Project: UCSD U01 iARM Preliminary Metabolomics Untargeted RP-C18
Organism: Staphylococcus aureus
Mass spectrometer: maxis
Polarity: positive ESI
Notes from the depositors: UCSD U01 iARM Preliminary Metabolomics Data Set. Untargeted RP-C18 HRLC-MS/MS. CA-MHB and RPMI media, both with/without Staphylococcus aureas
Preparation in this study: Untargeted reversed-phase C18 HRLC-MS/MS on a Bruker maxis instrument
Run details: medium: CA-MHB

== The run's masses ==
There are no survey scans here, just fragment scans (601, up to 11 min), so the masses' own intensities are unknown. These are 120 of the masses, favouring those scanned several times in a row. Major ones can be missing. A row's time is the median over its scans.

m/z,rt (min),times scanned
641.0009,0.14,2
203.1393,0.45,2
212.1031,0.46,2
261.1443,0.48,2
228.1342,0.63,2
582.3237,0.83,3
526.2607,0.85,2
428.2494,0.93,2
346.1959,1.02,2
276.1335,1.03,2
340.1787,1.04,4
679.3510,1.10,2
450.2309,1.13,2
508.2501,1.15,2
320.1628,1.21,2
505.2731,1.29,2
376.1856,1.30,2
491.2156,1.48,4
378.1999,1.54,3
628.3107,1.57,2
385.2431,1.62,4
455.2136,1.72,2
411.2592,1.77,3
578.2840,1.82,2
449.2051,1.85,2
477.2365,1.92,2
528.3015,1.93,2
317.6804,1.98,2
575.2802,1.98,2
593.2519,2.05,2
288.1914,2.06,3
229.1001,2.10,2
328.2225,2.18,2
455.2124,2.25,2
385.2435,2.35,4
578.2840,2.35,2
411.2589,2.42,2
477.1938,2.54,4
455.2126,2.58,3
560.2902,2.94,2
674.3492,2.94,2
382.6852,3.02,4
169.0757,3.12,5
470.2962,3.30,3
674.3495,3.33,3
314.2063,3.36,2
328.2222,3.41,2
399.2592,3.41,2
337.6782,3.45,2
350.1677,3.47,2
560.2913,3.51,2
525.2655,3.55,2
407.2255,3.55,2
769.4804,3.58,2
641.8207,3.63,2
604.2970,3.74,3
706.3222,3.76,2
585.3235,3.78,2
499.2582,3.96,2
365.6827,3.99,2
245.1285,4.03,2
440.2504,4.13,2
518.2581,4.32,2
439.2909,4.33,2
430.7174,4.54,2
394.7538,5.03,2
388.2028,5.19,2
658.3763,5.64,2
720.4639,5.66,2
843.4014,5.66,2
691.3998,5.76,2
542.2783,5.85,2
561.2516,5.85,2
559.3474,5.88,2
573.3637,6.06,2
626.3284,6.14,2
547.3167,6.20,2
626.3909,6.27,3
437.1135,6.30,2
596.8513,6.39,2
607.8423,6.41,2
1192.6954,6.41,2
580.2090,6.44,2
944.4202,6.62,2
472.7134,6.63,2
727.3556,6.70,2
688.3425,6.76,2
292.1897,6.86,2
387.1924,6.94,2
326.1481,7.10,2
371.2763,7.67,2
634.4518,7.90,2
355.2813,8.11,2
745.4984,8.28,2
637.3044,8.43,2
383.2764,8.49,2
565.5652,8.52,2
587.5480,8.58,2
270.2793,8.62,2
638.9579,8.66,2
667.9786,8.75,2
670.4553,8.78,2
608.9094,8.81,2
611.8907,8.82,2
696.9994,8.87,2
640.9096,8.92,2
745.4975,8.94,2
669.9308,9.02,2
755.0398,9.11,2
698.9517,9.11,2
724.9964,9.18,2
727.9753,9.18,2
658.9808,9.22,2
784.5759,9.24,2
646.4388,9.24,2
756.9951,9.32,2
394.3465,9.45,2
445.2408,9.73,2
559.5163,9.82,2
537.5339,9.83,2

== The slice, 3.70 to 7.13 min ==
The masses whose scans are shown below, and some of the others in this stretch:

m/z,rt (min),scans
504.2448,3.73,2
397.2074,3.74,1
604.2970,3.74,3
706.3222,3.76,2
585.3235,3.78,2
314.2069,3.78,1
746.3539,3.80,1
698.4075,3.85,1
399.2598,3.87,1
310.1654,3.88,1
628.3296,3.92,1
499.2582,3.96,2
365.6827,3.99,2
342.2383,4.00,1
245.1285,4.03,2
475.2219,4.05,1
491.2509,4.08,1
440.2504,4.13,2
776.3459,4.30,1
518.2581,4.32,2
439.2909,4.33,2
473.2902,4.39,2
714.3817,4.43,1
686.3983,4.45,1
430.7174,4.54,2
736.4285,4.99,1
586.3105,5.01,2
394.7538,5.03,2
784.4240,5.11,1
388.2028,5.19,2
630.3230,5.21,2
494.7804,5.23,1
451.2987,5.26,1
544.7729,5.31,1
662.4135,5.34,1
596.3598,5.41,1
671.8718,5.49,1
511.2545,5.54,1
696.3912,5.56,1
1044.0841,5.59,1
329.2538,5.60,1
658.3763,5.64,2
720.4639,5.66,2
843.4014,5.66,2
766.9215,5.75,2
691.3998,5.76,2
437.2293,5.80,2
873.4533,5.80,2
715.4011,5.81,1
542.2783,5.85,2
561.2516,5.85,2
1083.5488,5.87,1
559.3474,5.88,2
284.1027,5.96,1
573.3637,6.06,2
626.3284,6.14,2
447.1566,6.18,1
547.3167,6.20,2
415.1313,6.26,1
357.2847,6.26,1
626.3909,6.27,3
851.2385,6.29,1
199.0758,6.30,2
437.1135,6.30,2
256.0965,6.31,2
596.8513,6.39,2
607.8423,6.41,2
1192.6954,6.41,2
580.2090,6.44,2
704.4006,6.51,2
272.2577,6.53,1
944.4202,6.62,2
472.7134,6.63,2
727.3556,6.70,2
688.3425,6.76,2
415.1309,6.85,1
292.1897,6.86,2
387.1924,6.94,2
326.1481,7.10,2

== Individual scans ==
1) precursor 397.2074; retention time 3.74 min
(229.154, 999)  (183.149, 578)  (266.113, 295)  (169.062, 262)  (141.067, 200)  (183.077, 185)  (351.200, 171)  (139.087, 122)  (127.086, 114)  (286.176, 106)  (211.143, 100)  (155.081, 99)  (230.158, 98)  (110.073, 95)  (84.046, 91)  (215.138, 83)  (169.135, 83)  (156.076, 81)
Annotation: Likely formula C18H28N4O6 ([M+H]+, ion C18H29N4O6+). (p = 0.95). Likely class: Polypeptides.
Peak formulas, by exact mass: 84.046 C4H6NO+ | 110.073 C5H8N3+ | 127.086 C6H11N2O+ | 139.087 C7H11N2O+ | 141.067 C6H9N2O2+ | 155.081 C7H11N2O2+ | 156.076 C6H10N3O2+ | 169.062 C7H9N2O3+ | 169.135 C9H17N2O+ | 183.077 C8H11N2O3+ | 183.149 C10H19N2O+ | 215.138 C10H19N2O3+ | 229.154 C11H21N2O3+ | 266.113 C12H16N3O4+ | 286.176 C13H24N3O4+ | 351.200 C17H27N4O4+ (CH2O2 lost)
Possible structures for C18H28N4O6 [M+H]+ (probability): CCC(C)C(NC(=O)C1CCCN1C(=O)CNC(=O)C1CCC(=O)N1)C(=O)O (in silico) 0.12 | CC(C)CC(NC(=O)C1CCCN1C(=O)CNC(=O)C1CCC(=O)N1)C(=O)O (in silico) 0.06 | not listed 0.82

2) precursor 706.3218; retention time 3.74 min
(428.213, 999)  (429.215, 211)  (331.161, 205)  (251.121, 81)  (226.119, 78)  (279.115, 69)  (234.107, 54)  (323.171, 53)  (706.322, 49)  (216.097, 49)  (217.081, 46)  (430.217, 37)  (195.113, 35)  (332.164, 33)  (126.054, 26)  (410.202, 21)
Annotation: Likely formula C32H47N7O9S ([M+H]+, ion C32H48N7O9S+). (p = 0.95). Likely class: Polypeptides.
Peak formulas, by exact mass: 226.119 C10H16N3O3+ | 706.322 C32H48N7O9S+ precursor
Possible structures for C32H47N7O9S [M+H]+ (probability): CSCCC(N)C(=O)NC(Cc1ccccc1)C(=O)N1CCCC1C(=O)N1CCCC1C(=O)NC(CCC(N)=O)C(=O)NC(CO)C(=O)O (in silico) 0.19 | not listed 0.81

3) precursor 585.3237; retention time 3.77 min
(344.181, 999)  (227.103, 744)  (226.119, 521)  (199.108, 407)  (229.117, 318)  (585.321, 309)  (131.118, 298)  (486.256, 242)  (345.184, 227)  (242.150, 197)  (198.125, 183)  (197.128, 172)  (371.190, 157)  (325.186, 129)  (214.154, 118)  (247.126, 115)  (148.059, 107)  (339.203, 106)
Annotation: Likely formula C26H44N6O9 ([M+H]+, ion C26H45N6O9+). (p = 0.99).
Peak formulas, by exact mass: 131.118 C6H15N2O+ | 198.125 C9H16N3O2+ | 199.108 C9H15N2O3+ | 226.119 C10H16N3O3+ | 242.150 C11H20N3O3+ | 247.126 C17H15N2+ | 486.256 C21H36N5O8+ (C5H9NO lost) | 585.321 C26H45N6O9+ precursor

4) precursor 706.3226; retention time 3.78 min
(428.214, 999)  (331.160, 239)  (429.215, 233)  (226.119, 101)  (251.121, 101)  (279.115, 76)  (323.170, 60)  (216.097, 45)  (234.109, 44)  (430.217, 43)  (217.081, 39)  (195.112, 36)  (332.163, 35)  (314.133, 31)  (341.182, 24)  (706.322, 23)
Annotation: Likely formula C32H47N7O9S ([M+H]+, ion C32H48N7O9S+). (p = 0.98). Likely class: Polypeptides.
Peak formulas, by exact mass: 226.119 C10H16N3O3+ | 706.322 C32H48N7O9S+ precursor
Possible structures for C32H47N7O9S [M+H]+ (probability): CSCCC(N)C(=O)NC(Cc1ccccc1)C(=O)N1CCCC1C(=O)N1CCCC1C(=O)NC(CCC(N)=O)C(=O)NC(CO)C(=O)O (in silico) 0.21 | not listed 0.79

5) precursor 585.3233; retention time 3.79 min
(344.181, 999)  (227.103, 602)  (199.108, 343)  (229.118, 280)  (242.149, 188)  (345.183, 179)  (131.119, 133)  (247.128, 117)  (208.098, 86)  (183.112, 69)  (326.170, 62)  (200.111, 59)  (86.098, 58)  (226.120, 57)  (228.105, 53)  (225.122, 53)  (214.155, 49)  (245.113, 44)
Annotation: Likely formula C26H44N6O9 ([M+H]+, ion C26H45N6O9+). (p = 0.99).
Peak formulas, by exact mass: 86.098 C5H12N+ | 131.119 C6H15N2O+ | 199.108 C9H15N2O3+ | 208.098 C11H14NO3+ | 214.155 C10H20N3O2+ | 226.120 C10H16N3O3+ | 247.128 C10H19N2O5+

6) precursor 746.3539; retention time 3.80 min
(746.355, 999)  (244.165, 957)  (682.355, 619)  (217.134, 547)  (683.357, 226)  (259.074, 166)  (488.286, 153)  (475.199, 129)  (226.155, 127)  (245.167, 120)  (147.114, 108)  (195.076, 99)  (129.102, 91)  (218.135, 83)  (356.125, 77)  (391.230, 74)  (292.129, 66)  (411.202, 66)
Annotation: Likely formula C35H51N7O9S ([M+H]+, ion C35H52N7O9S+). (p = 0.95). Likely class: Polypeptides.
Peak formulas, by exact mass: 129.102 C6H13N2O+ | 147.114 C6H15N2O2+ | 217.134 C13H17N2O+ | 226.155 C11H20N3O2+ | 244.165 C11H22N3O3+ | 746.355 C35H52N7O9S+ precursor
Possible structures for C35H51N7O9S [M+H]+ (probability): CS(=O)CCC(NC(=O)C1CCC(=O)N1)C(=O)N1CCCC1C(=O)NC(Cc1ccccc1)C(=O)N1CCCC1C(=O)NC(CCCCN)C(=O)O (in silico) 0.20 | not listed 0.80

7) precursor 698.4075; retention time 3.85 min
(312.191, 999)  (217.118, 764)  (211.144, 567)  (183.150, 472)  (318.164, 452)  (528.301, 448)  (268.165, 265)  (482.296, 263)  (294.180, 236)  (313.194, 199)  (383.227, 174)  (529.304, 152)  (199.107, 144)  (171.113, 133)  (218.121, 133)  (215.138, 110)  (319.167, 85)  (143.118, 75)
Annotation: Likely formula C32H55N7O10 ([M+H]+, ion C32H56N7O10+). (p = 0.99). Likely class: Polypeptides.
Peak formulas, by exact mass: 143.118 C7H15N2O+ | 171.113 C8H15N2O2+ | 183.150 C10H19N2O+ | 211.144 C11H19N2O2+

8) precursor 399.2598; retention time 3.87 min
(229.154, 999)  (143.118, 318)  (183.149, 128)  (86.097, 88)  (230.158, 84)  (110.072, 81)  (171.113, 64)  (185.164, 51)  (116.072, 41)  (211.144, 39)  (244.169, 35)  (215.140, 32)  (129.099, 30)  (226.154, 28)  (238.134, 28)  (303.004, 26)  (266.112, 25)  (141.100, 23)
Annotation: Likely formula C19H34N4O5 ([M+H]+, ion C19H35N4O5+). (p = 0.94). Likely class: Polypeptides.
Peak formulas, by exact mass: 86.097 C5H12N+ | 110.072 C5H8N3+ | 116.072 C5H10NO2+ | 143.118 C7H15N2O+ | 171.113 C8H15N2O2+ | 183.149 C10H19N2O+ | 185.164 C10H21N2O+ | 229.154 C11H21N2O3+

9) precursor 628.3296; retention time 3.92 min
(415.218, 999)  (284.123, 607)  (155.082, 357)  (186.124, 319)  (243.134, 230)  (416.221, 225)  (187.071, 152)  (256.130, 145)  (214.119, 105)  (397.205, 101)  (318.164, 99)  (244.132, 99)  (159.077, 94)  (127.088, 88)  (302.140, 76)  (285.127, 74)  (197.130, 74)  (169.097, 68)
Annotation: Likely formula C27H45N7O10 ([M+H]+, ion C27H46N7O10+). (p = 0.98).
Peak formulas, by exact mass: 127.088 C6H11N2O+ | 155.082 C7H11N2O2+ | 159.077 C6H11N2O3+ | 169.097 C8H13N2O2+ | 186.124 C8H16N3O2+ | 187.071 C7H11N2O4+ | 197.130 C10H17N2O2+ | 214.119 C9H16N3O3+
Possible structures for C27H45N7O10 [M+H]+ (probability): CCC(C)C(NC(=O)C(CCC(=O)O)NC(=O)CNC(=O)C1CCCN1C(=O)C(NC(=O)C(N)CC(N)=O)C(C)C)C(=O)O (in silico) 0.08 | CC(C)CC(NC(=O)C(CCC(=O)O)NC(=O)CNC(=O)C1CCCN1C(=O)C(NC(=O)C(N)CC(N)=O)C(C)C)C(=O)O (in silico) 0.03 | not listed 0.89

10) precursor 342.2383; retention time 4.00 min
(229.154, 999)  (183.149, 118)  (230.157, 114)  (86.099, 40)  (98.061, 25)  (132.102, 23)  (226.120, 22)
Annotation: Tentative: diprotin A (C17H31N3O4, [M+H]+), CCC(C)C(N)C(=O)N1CCCC1C(=O)NC(C(=O)O)C(C)CC, or a close isomer. (Organic acids and derivatives > Carboxylic acids and derivatives).
Peak formulas, by exact mass: 98.061 C5H8NO+ | 132.102 C6H14NO2+ | 183.149 C10H19N2O+ | 229.154 C11H21N2O3+

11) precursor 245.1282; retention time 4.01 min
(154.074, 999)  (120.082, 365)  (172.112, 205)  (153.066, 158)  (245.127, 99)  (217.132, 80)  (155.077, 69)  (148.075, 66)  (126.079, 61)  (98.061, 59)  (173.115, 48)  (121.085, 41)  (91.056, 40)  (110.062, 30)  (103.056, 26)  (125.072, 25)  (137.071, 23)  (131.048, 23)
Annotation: Composition C14H17N2O2+; not identified further. (p = 1.00). Likely class: Carboxylic acids and derivatives.
Peak formulas, by exact mass: 91.056 C7H7+ | 98.061 C5H8NO+ | 120.082 C8H10N+ | 148.075 C9H10NO+ (C5H7NO lost) | 153.066 C7H9N2O2+ (C7H8 lost) | 172.112 C12H14N+ (C2H3NO2 lost) | 217.132 C13H17N2O+ (CO lost) | 245.127 C14H17N2O2+ precursor

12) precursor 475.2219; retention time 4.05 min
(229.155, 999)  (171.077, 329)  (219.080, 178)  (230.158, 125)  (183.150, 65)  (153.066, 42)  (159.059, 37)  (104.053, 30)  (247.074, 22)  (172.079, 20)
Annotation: Composition C20H35N4O7S+; not identified further. (p = 1.00).
Peak formulas, by exact mass: 153.066 C7H9N2O2+ | 171.077 C7H11N2O3+ | 183.150 C10H19N2O+ | 229.155 C11H21N2O3+

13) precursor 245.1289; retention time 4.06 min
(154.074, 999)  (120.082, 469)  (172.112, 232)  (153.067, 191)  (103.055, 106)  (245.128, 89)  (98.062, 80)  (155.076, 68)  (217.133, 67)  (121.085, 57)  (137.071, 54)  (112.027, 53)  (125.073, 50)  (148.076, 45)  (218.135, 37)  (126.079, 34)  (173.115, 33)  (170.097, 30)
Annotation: Composition C14H17N2O2+; not identified further. (p = 1.00). Likely class: Carboxylic acids and derivatives.
Peak formulas, by exact mass: 98.062 C5H8NO+ | 103.055 C8H7+ | 120.082 C8H10N+ | 125.073 C6H9N2O+ | 137.071 C7H9N2O+ | 148.076 C9H10NO+ (C5H7NO lost) | 153.067 C7H9N2O2+ (C7H8 lost) | 172.112 C12H14N+ (C2H3NO2 lost) | 217.133 C13H17N2O+ (CO lost) | 245.128 C14H17N2O2+ precursor

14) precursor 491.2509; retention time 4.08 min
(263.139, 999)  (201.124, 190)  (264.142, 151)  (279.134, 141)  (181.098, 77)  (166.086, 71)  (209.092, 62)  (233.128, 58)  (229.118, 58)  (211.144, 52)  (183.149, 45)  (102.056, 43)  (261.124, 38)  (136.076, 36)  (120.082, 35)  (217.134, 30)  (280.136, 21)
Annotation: Likely formula C24H34N4O7 ([M+H]+, ion C24H35N4O7+). (p = 1.00). Likely class: Carboxylic acids and derivatives.
Peak formulas, by exact mass: 102.056 C4H8NO2+ | 166.086 C9H12NO2+ | 181.098 C9H13N2O2+ | 183.149 C10H19N2O+ | 201.124 C9H17N2O3+ | 209.092 C10H13N2O3+ | 211.144 C11H19N2O2+ | 229.118 C10H17N2O4+ | 263.139 C14H19N2O3+
Possible structures for C24H34N4O7 [M+H]+ (probability): CCC(C)C(NC(=O)C(N)CC(=O)O)C(=O)N1CCCC1C(=O)NC(Cc1ccccc1)C(=O)O 0.14 | CC(C)C(NC(=O)C(N)CCC(=O)O)C(=O)N1CCCC1C(=O)NC(Cc1ccccc1)C(=O)O (in silico) 0.12 | not listed 0.74

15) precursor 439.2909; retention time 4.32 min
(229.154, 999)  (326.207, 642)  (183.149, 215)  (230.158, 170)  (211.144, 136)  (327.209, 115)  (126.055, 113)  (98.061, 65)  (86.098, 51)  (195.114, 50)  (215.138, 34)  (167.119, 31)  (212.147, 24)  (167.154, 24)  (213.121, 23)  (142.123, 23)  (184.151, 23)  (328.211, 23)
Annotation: Likely formula C22H38N4O5 ([M+H]+, ion C22H39N4O5+). (p = 0.97). Likely class: Polypeptides.
Peak formulas, by exact mass: 86.098 C5H12N+ | 98.061 C5H8NO+ | 126.055 C6H8NO2+ | 183.149 C10H19N2O+ | 195.114 C10H15N2O2+ | 211.144 C11H19N2O2+ | 229.154 C11H21N2O3+ | 326.207 C16H28N3O4+
Possible structures for C22H38N4O5 [M+H]+ (probability): CC(C)CC(N)C(=O)N1CCCC1C(=O)N1CCCC1C(=O)NC(CC(C)C)C(=O)O 0.09 | CCC(C)C(N)C(=O)N1CCCC1C(=O)N1CCCC1C(=O)NC(CC(C)C)C(=O)O (in silico) 0.07 | CCC(C)C(NC(=O)C1CCCN1C(=O)C1CCCN1C(=O)C(N)CC(C)C)C(=O)O (in silico) 0.04 | CCC(C)C(N)C(=O)N1CCCC1C(=O)N1CCCC1C(=O)NC(C(=O)O)C(C)CC (in silico) 0.04 | not listed 0.76

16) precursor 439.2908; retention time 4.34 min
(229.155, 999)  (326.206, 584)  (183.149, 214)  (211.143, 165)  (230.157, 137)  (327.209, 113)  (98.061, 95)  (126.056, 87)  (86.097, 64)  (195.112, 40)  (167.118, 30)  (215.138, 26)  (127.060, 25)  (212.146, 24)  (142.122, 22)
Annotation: Likely formula C22H38N4O5 ([M+H]+, ion C22H39N4O5+). (p = 0.96). Likely class: Polypeptides.
Peak formulas, by exact mass: 86.097 C5H12N+ | 98.061 C5H8NO+ | 126.056 C6H8NO2+ | 183.149 C10H19N2O+ | 195.112 C10H15N2O2+ | 211.143 C11H19N2O2+ | 229.155 C11H21N2O3+ | 326.206 C16H28N3O4+
Possible structures for C22H38N4O5 [M+H]+ (probability): CC(C)CC(N)C(=O)N1CCCC1C(=O)N1CCCC1C(=O)NC(CC(C)C)C(=O)O 0.09 | CCC(C)C(N)C(=O)N1CCCC1C(=O)N1CCCC1C(=O)NC(CC(C)C)C(=O)O (in silico) 0.07 | CCC(C)C(NC(=O)C1CCCN1C(=O)C1CCCN1C(=O)C(N)CC(C)C)C(=O)O (in silico) 0.04 | CCC(C)C(N)C(=O)N1CCCC1C(=O)N1CCCC1C(=O)NC(C(=O)O)C(C)CC (in silico) 0.04 | not listed 0.76

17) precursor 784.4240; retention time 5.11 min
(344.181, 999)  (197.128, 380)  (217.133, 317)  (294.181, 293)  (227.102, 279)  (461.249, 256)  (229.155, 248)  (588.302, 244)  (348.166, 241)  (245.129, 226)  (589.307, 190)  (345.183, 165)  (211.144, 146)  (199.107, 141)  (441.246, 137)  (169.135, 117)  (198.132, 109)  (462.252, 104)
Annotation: Likely formula C39H57N7O10 ([M+H]+, ion C39H58N7O10+). (p = 0.94). Likely class: Carboxylic acids and derivatives.
Peak formulas, by exact mass: 169.135 C9H17N2O+ | 197.128 C10H17N2O2+ | 199.107 C9H15N2O3+ | 211.144 C11H19N2O2+ | 229.155 C11H21N2O3+ | 245.129 C14H17N2O2+
Possible structures for C39H57N7O10 [M+H]+ (probability): CC(C)C(NC(=O)C(CCC(=O)O)NC(=O)C1CCCN1C(=O)C(Cc1ccccc1)NC(=O)C1CCCN1C(=O)C(NC(=O)C1CCCN1)C(C)C)C(=O)O (in silico) 0.07 | CC(C)C(N)C(=O)N1CCCC1C(=O)N1CCCC1C(=O)NC(Cc1ccccc1)C(=O)N1CCCC1C(=O)NC(CCC(=O)O)C(=O)NC(C(=O)O)C(C)C (in silico) 0.04 | not listed 0.89

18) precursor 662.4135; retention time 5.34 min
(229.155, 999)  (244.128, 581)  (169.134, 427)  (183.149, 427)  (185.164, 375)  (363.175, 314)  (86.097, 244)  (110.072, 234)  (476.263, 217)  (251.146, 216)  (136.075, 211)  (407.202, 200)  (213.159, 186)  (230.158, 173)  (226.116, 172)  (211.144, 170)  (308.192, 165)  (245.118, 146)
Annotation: Low-mass fragments fit 86.097 C5H12N+. Commonly read as 86.097 (leucine or isoleucine immonium), though other structures fit. Formula: undetermined. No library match.

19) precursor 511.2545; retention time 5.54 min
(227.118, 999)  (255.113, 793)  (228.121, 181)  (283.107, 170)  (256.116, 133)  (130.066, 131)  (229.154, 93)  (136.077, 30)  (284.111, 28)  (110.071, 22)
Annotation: Likely formula C27H34N4O6 ([M+H]+, ion C27H35N4O6+). (p = 0.95).
Peak formulas, by exact mass: 130.066 C9H8N+ | 227.118 C14H15N2O+ | 229.154 C11H21N2O3+

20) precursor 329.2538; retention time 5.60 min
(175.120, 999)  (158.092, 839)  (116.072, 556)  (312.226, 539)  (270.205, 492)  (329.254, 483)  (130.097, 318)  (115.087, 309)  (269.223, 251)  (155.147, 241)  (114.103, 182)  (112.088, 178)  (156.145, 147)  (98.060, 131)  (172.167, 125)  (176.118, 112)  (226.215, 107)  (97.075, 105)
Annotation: Tentative: C10:0 N-Acyl Arginine (C16H32N4O3, [M+H]+), CCCCCCCCCC(=O)NC(CCCN=C(N)N)C(=O)O, or a close isomer.
Peak formulas, by exact mass: 97.075 C5H9N2+ | 98.060 C5H8NO+ | 112.088 C5H10N3+ | 114.103 C5H12N3+ | 115.087 C5H11N2O+ | 116.072 C5H10NO2+ | 130.097 C5H12N3O+ | 158.092 C6H12N3O2+ | 175.120 C6H15N4O2+ | 176.118 C10H14N3+ | 269.223 C15H29N2O2+ (CH4N2O lost) | 270.205 C15H28NO3+ (CH5N3 lost) | 312.226 C16H30N3O3+ (NH3 lost) | 329.254 C16H33N4O3+ precursor

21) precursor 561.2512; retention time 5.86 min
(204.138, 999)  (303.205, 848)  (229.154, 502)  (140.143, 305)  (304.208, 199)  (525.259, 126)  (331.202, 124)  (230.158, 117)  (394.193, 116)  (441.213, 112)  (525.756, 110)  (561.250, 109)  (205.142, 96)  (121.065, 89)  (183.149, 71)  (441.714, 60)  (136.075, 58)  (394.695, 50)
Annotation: Best formula C33H34F2N2O4 as [M+H]+; not identified further.
Peak formulas, by exact mass: 136.075 C8H10NO+ | 140.143 C9H18N+ | 183.149 C10H19N2O+ | 204.138 C13H18NO+ | 303.205 C18H27N2O2+ | 441.213 C29H27F2N2+

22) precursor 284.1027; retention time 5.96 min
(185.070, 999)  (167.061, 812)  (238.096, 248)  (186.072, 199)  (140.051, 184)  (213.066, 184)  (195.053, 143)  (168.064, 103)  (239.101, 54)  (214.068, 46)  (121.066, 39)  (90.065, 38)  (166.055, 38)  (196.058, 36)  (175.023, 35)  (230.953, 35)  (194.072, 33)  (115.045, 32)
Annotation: Likely formula C15H13N3O3 ([M+H]+, ion C15H14N3O3+). (p = 0.97). Likely class: Indoles and derivatives.
Peak formulas, by exact mass: 140.051 C10H6N+ | 167.061 C11H7N2+ | 185.070 C11H9N2O+ (C4H5NO2 lost) | 213.066 C12H9N2O2+ (C3H5NO lost) | 238.096 C14H12N3O+ (CH2O2 lost)
Possible structures for C15H13N3O3 [M+H]+ (probability): 2-(9H-pyrido[3,4-b]indole-3-carbonylamino)propanoic acid, CC(NC(=O)c1cc2c(cn1)[nH]c1ccccc12)C(=O)O 0.51 | CC(NC(=O)c1nccc2c1[nH]c1ccccc12)C(=O)O (in silico) 0.08 | not listed 0.41

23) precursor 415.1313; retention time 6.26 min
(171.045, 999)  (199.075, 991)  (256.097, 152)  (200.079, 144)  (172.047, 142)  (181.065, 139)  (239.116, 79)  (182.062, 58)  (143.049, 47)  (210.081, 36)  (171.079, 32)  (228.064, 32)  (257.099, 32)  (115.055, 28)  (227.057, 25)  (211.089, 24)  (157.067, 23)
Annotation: Putatively nafcillin (C21H22N2O5S, [M+H]+): CCOc1ccc2ccccc2c1C(=O)NC1C(=O)N2C1SC(C)(C)C2C(=O)O. Class: Organic acids and derivatives > Carboxylic acids and derivatives.
Peak formulas, by exact mass: 115.055 C9H7+ | 143.049 C10H7O+ | 210.081 C7H16NO4S+ | 256.097 C15H14NO3+

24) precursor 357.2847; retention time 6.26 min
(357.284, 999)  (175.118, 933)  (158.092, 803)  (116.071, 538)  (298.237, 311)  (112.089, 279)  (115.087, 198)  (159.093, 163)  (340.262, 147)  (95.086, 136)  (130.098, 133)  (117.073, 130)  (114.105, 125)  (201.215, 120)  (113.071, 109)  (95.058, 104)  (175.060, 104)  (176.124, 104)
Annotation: [M+H]+ of C18H36N4O3. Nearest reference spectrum Arg-C12:0, N(C(=O)CCCCCCCCCCC)C(CCCN=C(N)N)C(=O)O; the fit is partial, so an isomer is as likely. Branching and double-bond position are not determined by this spectrum. Compound class: Organic acids and derivatives > Carboxylic acids and derivatives.
Peak formulas, by exact mass: 95.086 C7H11+ | 113.071 C5H9N2O+ | 115.087 C5H11N2O+ | 116.071 C5H10NO2+ | 130.098 C5H12N3O+ | 158.092 C6H12N3O2+ | 175.118 C6H15N4O2+ | 298.237 C17H32NO3+ (CH5N3 lost) | 340.262 C18H34N3O3+ (NH3 lost) | 357.284 C18H37N4O3+ precursor

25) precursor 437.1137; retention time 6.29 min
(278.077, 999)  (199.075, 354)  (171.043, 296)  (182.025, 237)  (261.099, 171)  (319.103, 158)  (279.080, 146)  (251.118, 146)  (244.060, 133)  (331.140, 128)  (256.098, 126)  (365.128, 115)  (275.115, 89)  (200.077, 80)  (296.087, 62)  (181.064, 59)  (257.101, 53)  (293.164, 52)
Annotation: Elutes with scan 23, and together they fit one molecule, C21H22N2O5S, as [M+H]+ there and [M+Na]+ here. The ion is then C21H22N2NaO5S+.
Peak formulas, by exact mass: 261.099 C15H14N2NaO+ | 275.115 C16H16N2NaO+ | 365.128 C19H22N2NaO2S+ (C2O3 lost)

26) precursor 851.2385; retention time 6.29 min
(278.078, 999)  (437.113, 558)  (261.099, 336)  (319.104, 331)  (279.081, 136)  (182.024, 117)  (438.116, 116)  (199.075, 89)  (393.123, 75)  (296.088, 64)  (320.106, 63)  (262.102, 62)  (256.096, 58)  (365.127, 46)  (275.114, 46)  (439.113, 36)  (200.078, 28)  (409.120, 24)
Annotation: Comes out with scan 23, and together they fit one molecule, C21H22N2O5S, as [M+H]+ there and [2M+Na]+ here. The ion is then C42H44N4NaO10S2+.

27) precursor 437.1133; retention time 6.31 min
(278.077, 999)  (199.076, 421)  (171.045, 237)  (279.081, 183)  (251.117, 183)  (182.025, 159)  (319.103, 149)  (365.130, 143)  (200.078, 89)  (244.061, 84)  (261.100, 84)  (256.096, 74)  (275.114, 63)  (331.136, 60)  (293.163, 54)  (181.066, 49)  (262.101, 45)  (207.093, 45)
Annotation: Comes out with scan 23, and the two masses fit one molecule, C21H22N2O5S, as [M+H]+ there and [M+Na]+ here. The ion is then C21H22N2NaO5S+.
Peak formulas, by exact mass: 261.100 C15H14N2NaO+

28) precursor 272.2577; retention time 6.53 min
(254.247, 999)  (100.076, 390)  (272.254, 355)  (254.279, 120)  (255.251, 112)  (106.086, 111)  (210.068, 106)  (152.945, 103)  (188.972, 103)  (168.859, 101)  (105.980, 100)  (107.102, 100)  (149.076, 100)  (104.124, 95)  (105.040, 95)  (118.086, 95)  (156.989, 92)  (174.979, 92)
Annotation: Composition C16H34NO2+; not identified further. (p = 0.93).
Peak formulas, by exact mass: 100.076 C5H10NO+ | 106.086 C4H12NO2+ | 118.086 C5H12NO2+ | 254.247 C16H32NO+ (H2O lost)

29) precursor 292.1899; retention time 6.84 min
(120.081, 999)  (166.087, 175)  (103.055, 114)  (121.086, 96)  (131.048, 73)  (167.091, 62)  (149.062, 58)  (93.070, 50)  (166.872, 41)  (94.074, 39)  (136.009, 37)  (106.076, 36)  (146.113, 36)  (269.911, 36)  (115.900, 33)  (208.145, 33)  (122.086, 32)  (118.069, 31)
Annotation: [M+H]+ of C17H25NO3. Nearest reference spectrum Phe-C8:0, CCCCCCCC(=O)NC(Cc1ccccc1)C(=O)O; the fit is partial, so an isomer is as likely.
Peak formulas, by exact mass: 93.070 C7H9+ | 103.055 C8H7+ | 120.081 C8H10N+ | 131.048 C9H7O+ | 149.062 C9H9O2+ | 166.087 C9H12NO2+

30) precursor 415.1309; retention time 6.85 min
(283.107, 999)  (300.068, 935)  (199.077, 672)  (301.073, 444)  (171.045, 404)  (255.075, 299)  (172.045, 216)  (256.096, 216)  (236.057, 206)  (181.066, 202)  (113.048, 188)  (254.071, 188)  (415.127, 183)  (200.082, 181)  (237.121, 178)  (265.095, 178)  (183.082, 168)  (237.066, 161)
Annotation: [M+H]+ of C21H22N2O5S: nafcillin, CCOc1ccc2ccccc2c1C(O)=NC1C(=O)N2C1SC(C)(C)C2C(=O)O. (p = 1.00).
Peak formulas, by exact mass: 172.045 C7H10NO2S+ | 237.066 C14H9N2O2+ | 255.075 C14H11N2O3+ | 256.096 C15H14NO3+ | 283.107 C16H15N2O3+
Possible structures for C21H22N2O5S [M+H]+ (probability): nafcillin, CCOc1ccc2ccccc2c1C(O)=NC1C(=O)N2C1SC(C)(C)C2C(=O)O 1.00 | not listed 0.00

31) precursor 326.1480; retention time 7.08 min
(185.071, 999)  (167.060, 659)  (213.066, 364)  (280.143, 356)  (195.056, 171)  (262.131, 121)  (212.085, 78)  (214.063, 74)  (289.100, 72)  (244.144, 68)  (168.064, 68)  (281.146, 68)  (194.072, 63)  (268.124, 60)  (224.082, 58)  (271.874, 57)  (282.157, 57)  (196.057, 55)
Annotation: Likely formula C18H19N3O3 ([M+H]+, ion C18H20N3O3+). (p = 0.94).
Peak formulas, by exact mass: 167.060 C11H7N2+ | 185.071 C11H9N2O+ | 194.072 C12H8N3+ | 195.056 C12H7N2O+ | 213.066 C12H9N2O2+ | 214.063 C11H8N3O2+ | 224.082 C13H10N3O+ | 244.144 C14H18N3O+ (C4H2O2 lost) | 280.143 C17H18N3O+ (CH2O2 lost)
Possible structures for C18H19N3O3 [M+H]+ (probability): CC(C)CC(NC(=O)c1cc2c(cn1)[nH]c1ccccc12)C(=O)O 0.51 | CCC(C)C(NC(=O)c1cc2c(cn1)[nH]c1ccccc12)C(=O)O 0.07 | not listed 0.42

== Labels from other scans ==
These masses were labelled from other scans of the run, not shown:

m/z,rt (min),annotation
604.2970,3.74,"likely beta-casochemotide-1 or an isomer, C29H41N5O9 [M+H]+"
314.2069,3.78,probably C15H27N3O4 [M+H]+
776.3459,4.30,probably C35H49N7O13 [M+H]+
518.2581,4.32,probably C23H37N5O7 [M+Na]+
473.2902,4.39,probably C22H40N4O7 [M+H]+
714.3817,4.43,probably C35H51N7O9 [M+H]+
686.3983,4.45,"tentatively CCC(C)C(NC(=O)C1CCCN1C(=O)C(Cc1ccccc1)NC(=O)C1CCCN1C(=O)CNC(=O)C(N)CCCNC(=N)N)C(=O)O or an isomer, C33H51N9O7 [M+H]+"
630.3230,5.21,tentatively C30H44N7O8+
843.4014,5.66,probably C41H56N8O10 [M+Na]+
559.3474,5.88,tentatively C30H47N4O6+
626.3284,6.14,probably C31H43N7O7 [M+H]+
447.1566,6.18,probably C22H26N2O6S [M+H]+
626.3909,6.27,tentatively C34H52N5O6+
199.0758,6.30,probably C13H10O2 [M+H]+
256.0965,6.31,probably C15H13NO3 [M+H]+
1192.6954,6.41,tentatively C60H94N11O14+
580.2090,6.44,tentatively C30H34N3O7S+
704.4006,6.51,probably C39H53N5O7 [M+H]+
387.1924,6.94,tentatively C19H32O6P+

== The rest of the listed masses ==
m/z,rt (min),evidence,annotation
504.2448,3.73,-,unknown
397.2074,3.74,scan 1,probably C18H28N4O6 [M+H]+
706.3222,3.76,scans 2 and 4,probably C32H47N7O9S [M+H]+
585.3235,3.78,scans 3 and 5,probably C26H44N6O9 [M+H]+
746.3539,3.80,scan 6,probably C35H51N7O9S [M+H]+
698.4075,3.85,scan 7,probably C32H55N7O10 [M+H]+
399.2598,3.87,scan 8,probably C19H34N4O5 [M+H]+
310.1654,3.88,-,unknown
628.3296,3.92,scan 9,probably C27H45N7O10 [M+H]+
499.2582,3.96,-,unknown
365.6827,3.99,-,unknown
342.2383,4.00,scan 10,"tentatively diprotin A or an isomer, C17H31N3O4 [M+H]+"
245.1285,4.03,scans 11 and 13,C14H17N2O2+
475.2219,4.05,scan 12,C20H35N4O7S+
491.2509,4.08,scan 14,probably C24H34N4O7 [M+H]+
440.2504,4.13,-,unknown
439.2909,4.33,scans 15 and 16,probably C22H38N4O5 [M+H]+
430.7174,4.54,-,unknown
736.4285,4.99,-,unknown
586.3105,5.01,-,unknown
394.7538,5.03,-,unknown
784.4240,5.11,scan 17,probably C39H57N7O10 [M+H]+
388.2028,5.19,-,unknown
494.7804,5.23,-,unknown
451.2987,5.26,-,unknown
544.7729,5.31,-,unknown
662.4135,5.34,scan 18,unknown
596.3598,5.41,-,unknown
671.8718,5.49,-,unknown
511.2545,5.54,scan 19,probably C27H34N4O6 [M+H]+
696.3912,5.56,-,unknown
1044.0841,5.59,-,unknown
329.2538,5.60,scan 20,"tentatively C10:0 N-Acyl Arginine or an isomer, C16H32N4O3 [M+H]+"
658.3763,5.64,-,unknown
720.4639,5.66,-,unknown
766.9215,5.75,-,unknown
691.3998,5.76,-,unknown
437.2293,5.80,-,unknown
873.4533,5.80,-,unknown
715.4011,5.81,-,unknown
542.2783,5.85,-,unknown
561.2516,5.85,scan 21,probably C33H34F2N2O4 [M+H]+
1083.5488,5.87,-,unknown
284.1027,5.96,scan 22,probably C15H13N3O3 [M+H]+
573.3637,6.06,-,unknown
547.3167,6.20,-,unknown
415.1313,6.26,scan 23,"putatively nafcillin, C21H22N2O5S [M+H]+"
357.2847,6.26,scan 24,"tentatively Arg-C12:0 or an isomer, C18H36N4O3 [M+H]+"
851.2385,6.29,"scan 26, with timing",probably [2M+Na]+ of the molecule that gives 415.1313 (putatively nafcillin)
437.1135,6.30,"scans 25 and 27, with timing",probably [M+Na]+ of the molecule that gives 415.1313 (putatively nafcillin)
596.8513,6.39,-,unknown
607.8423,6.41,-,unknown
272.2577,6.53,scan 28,C16H34NO2+
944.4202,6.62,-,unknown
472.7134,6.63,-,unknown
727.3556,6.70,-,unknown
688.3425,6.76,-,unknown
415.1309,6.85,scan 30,"nafcillin, C21H22N2O5S [M+H]+"
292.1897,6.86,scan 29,"tentatively Phe-C8:0 or an isomer, C17H25NO3 [M+H]+"
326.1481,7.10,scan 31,probably C18H19N3O3 [M+H]+

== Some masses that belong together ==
- At 6.26 min, 3 masses probably come from one molecule, putatively nafcillin (C21H22N2O5S): 415.1313 [M+H]+, 437.1135 [M+Na]+ and 851.2385 [2M+Na]+.